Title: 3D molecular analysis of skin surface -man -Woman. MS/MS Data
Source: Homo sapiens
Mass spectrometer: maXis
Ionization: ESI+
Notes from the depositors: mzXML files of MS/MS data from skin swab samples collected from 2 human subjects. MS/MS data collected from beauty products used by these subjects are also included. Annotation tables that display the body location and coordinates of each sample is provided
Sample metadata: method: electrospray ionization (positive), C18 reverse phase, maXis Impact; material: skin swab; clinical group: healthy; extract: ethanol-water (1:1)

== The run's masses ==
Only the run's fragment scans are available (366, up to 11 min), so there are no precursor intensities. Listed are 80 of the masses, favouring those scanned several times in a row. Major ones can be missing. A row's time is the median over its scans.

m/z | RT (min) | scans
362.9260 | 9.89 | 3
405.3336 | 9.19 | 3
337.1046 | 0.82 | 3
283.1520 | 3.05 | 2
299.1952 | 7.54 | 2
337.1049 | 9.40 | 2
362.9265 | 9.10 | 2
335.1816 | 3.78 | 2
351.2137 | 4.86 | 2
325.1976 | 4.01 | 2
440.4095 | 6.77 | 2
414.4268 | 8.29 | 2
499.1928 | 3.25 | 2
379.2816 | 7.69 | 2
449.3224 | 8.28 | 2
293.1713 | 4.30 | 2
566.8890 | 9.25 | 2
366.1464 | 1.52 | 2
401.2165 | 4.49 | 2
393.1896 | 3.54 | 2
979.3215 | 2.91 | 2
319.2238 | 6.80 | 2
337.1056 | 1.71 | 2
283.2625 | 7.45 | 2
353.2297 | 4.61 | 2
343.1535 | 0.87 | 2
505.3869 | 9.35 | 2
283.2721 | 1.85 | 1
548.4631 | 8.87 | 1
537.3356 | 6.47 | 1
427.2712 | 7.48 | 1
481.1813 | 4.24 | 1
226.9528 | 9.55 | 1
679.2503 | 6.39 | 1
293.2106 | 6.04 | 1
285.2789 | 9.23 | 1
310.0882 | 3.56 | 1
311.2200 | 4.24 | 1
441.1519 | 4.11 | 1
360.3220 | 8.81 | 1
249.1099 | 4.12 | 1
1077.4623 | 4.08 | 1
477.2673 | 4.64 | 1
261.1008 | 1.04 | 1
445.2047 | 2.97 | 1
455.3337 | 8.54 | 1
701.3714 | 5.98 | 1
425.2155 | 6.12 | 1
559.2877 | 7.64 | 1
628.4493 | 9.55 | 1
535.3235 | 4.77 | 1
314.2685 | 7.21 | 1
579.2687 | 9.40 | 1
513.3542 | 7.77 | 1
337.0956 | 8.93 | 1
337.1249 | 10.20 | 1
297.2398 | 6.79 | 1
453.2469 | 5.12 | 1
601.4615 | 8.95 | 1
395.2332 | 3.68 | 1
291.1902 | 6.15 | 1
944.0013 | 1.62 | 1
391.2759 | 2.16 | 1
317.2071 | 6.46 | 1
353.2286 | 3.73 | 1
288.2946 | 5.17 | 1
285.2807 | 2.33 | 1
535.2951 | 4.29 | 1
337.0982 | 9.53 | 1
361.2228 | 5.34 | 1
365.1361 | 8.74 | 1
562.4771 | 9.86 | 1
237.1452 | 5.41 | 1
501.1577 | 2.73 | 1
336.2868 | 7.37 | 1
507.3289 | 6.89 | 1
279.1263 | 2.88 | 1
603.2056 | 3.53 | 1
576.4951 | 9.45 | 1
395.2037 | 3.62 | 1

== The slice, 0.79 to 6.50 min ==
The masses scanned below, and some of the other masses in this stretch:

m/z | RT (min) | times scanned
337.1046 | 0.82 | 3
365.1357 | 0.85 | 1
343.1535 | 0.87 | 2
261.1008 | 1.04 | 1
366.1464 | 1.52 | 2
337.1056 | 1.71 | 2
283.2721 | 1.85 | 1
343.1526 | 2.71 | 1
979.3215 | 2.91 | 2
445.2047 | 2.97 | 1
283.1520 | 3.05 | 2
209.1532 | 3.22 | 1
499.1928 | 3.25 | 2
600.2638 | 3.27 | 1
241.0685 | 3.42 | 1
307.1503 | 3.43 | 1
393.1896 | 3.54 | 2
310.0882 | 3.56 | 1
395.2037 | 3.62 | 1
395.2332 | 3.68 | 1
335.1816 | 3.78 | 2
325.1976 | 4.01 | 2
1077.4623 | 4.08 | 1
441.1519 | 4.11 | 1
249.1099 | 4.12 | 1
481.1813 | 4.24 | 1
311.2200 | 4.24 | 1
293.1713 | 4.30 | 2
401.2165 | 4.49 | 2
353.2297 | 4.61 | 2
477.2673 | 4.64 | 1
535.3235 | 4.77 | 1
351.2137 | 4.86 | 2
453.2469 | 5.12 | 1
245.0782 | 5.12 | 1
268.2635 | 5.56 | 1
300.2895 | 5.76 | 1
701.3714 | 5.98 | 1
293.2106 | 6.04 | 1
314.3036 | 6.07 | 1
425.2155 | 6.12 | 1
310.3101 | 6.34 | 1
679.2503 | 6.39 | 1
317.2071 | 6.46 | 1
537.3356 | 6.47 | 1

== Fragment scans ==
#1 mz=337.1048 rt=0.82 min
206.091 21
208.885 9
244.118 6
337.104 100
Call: Best ion formula, uncertain: C18H18NaO5+.

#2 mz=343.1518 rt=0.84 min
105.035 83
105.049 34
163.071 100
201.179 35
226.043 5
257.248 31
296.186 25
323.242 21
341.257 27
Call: Tentatively Di(propylene glycol) dibenzoate, CC(COCC(C)OC(=O)c1ccccc1)OC(=O)c1ccccc1 (C20H22O5, [M+H]+). Some main peaks are unassigned, so the spectrum may be mixed.

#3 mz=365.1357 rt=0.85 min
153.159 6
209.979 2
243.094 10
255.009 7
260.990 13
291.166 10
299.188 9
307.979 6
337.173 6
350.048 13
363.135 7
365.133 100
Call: Appears at about the same time as scan 2, and together they fit one molecule, C20H22O5, as [M+H]+ there and [M+Na]+ here. That would make the ion C20H22NaO5+.

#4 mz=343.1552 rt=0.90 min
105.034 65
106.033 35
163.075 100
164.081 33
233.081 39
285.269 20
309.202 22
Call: Likely Di(propylene glycol) dibenzoate, CC(COCC(C)OC(=O)c1ccccc1)OC(=O)c1ccccc1 or a close isomer (C20H22O5, [M+H]+). Estimated probability 0.81. Class: Benzene and substituted derivatives.
Peaks: 105.034 C7H5O+; 163.075 C10H11O2+; 233.081 C13H13O4+
Chance of each structure for C20H22O5 [M+H]+: 29% Di(propylene glycol) dibenzoate, CC(COCC(C)OC(=O)c1ccccc1)OC(=O)c1ccccc1; 11% 2-(2-benzoyloxypropoxy)propyl benzoate, CC(COC(=O)c1ccccc1)OCC(C)OC(=O)c1ccccc1; 10% 3-(3-benzoyloxypropoxy)propyl benzoate, O=C(OCCCOCCCOC(=O)c1ccccc1)c1ccccc1; 9% 2-(1-benzoyloxypropan-2-yloxy)propyl benzoate, CC(COC(=O)c1ccccc1)OC(C)COC(=O)c1ccccc1; 41% something else

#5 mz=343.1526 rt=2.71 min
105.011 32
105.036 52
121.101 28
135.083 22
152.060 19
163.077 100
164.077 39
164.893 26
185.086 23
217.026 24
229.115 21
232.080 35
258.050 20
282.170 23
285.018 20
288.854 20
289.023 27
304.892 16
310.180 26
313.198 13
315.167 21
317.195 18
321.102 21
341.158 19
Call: [M+H]+ of C20H22O5; a weak lead is Di(propylene glycol) dibenzoate, CC(COCC(C)OC(=O)c1ccccc1)OC(=O)c1ccccc1 or something close to it. Some main peaks are unassigned, so the spectrum may be mixed.

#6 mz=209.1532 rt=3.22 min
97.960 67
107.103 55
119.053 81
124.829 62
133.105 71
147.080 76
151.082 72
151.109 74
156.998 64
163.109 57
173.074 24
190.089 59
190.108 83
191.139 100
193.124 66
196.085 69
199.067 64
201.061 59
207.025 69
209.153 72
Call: Best ion formula, uncertain: C13H21O2+. This scan alone may not settle the call. Some main peaks are unassigned, so the spectrum may be mixed.

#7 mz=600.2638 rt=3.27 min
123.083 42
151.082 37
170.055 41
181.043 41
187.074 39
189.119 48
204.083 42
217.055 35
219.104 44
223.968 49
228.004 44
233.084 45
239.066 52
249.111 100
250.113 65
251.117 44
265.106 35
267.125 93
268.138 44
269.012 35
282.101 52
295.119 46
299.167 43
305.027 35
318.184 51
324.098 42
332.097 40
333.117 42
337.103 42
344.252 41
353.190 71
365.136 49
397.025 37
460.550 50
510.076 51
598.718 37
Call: Best ion formula, uncertain: C28H42NO13+. Estimated probability 0.55.
Peaks: 187.074 C12H11O2+; 217.055 C5H13O9+; 223.968 C4H2NO10+; 249.111 C14H17O4+; 265.106 C14H17O5+; 268.138 C10H22NO7+; 269.012 C7H9O11+; 295.119 C15H19O6+; 305.027 C14H9O8+; 318.184 C22H24NO+; 332.097 C13H18NO9+; 333.117 C14H21O9+

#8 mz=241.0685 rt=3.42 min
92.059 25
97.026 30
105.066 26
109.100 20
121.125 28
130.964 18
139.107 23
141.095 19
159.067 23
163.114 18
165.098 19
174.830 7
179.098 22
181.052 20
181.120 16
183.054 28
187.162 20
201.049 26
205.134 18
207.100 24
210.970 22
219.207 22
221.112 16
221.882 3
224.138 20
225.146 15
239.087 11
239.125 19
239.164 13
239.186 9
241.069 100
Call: Best ion formula, uncertain: C9H14NaO6+. This scan alone may not settle the call. Some main peaks are unassigned, so the spectrum may be mixed.

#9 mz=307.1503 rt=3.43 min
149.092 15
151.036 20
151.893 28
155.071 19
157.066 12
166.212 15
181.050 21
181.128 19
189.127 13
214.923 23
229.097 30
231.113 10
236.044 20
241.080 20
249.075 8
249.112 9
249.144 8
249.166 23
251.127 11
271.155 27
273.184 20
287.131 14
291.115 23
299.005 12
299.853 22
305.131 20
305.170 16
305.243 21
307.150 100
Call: Best ion formula, uncertain: C15H24NaO5+. The call may need more than this one scan. Some main peaks are unassigned, so the spectrum may be mixed.

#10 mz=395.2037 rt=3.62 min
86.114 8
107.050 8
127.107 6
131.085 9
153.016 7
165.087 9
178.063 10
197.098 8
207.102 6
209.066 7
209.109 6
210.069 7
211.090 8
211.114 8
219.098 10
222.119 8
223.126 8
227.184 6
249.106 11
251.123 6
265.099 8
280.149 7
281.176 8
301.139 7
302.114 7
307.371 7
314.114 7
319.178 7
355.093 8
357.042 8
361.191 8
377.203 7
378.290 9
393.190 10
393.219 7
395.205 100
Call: Best ion formula, uncertain: C19H32NaO7+. This ion alone may not settle the call.

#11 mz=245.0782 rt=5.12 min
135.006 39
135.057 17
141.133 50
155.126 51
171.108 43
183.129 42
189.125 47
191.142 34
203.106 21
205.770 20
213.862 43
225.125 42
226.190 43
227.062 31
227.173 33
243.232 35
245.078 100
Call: Best ion formula, uncertain: C12H14NaO4+. This ion alone may not settle the call. Some main peaks are unassigned, so the spectrum may be mixed.

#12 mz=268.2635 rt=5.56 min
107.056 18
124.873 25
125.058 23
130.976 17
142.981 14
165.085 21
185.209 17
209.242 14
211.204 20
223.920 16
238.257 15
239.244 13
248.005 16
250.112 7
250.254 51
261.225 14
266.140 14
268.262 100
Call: Best ion formula, uncertain: C17H34NO+. This ion alone may not settle the call.

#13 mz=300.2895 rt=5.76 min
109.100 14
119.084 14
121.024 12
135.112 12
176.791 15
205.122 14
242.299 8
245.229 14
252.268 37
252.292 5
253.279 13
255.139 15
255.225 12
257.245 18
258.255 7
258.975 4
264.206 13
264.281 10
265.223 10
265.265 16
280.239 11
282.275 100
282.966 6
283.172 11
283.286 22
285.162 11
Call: The ion is C18H38NO2+. Some main peaks are unassigned, so the spectrum may be mixed.

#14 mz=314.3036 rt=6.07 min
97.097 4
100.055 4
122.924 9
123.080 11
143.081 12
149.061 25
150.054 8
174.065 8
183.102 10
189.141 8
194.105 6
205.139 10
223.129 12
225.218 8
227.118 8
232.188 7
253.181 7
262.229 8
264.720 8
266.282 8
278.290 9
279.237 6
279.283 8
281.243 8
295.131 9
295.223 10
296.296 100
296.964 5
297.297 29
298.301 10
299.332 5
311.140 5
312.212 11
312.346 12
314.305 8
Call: Best ion formula, uncertain: C19H40NO2+.

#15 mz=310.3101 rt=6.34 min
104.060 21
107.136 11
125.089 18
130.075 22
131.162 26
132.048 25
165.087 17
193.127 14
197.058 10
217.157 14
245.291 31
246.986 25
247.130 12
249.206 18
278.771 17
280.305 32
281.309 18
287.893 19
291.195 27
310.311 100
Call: Best ion formula, uncertain: C20H40NO+. This ion alone may not settle the call. Some main peaks are unassigned, so the spectrum may be mixed.

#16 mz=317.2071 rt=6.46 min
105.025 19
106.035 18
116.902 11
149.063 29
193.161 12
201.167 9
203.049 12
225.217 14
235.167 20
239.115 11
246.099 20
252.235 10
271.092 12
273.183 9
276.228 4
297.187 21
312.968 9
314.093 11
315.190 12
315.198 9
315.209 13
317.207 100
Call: Best ion formula, uncertain: C18H30NaO3+. This ion alone may not settle the call. Some main peaks are unassigned, so the spectrum may be mixed.

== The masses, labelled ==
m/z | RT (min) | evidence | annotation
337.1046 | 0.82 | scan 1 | tentatively C18H18NaO5+
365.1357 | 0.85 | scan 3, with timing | probably [M+Na]+ of the molecule that gives 343.1535 (likely Di(propylene glycol) dibenzoate or an isomer), usually a lab contaminant
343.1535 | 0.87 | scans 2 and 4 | likely Di(propylene glycol) dibenzoate or an isomer, C20H22O5 [M+H]+, usually a lab contaminant
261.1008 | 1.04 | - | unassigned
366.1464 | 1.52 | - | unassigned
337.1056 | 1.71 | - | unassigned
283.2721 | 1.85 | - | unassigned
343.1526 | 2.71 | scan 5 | tentatively Di(propylene glycol) dibenzoate or an isomer, C20H22O5 [M+H]+ (the spectrum may be mixed), usually a lab contaminant
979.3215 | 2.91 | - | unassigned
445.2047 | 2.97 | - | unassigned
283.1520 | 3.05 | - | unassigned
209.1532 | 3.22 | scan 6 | tentatively C13H21O2+ (the spectrum may be mixed)
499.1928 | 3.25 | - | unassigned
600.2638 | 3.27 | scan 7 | tentatively C28H42NO13+
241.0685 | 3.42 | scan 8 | tentatively C9H14NaO6+ (the spectrum may be mixed)
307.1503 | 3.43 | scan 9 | tentatively C15H24NaO5+ (the spectrum may be mixed)
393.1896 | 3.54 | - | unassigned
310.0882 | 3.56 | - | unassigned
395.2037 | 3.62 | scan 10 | tentatively C19H32NaO7+
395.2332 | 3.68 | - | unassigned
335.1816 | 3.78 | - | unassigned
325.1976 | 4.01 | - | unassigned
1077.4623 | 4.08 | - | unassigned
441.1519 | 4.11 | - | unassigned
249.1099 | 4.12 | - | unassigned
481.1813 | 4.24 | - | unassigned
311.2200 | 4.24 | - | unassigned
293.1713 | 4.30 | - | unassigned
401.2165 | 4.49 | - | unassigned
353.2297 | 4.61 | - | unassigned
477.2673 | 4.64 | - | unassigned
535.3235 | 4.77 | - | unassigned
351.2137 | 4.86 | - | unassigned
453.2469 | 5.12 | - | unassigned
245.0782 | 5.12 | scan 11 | tentatively C12H14NaO4+ (the spectrum may be mixed)
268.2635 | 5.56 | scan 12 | tentatively C17H34NO+
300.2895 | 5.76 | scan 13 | probably C18H38NO2+ (the spectrum may be mixed)
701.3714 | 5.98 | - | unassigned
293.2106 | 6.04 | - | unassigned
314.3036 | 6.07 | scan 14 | tentatively C19H40NO2+
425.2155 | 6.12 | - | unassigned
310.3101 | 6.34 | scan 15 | tentatively C20H40NO+ (the spectrum may be mixed)
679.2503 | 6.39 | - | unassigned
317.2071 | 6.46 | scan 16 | tentatively C18H30NaO3+ (the spectrum may be mixed)
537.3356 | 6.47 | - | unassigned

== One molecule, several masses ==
- At 0.87 min, 2 masses probably come from one molecule, likely Di(propylene glycol) dibenzoate or an isomer (C20H22O5), usually a lab contaminant: 343.1535 [M+H]+ and 365.1357 [M+Na]+.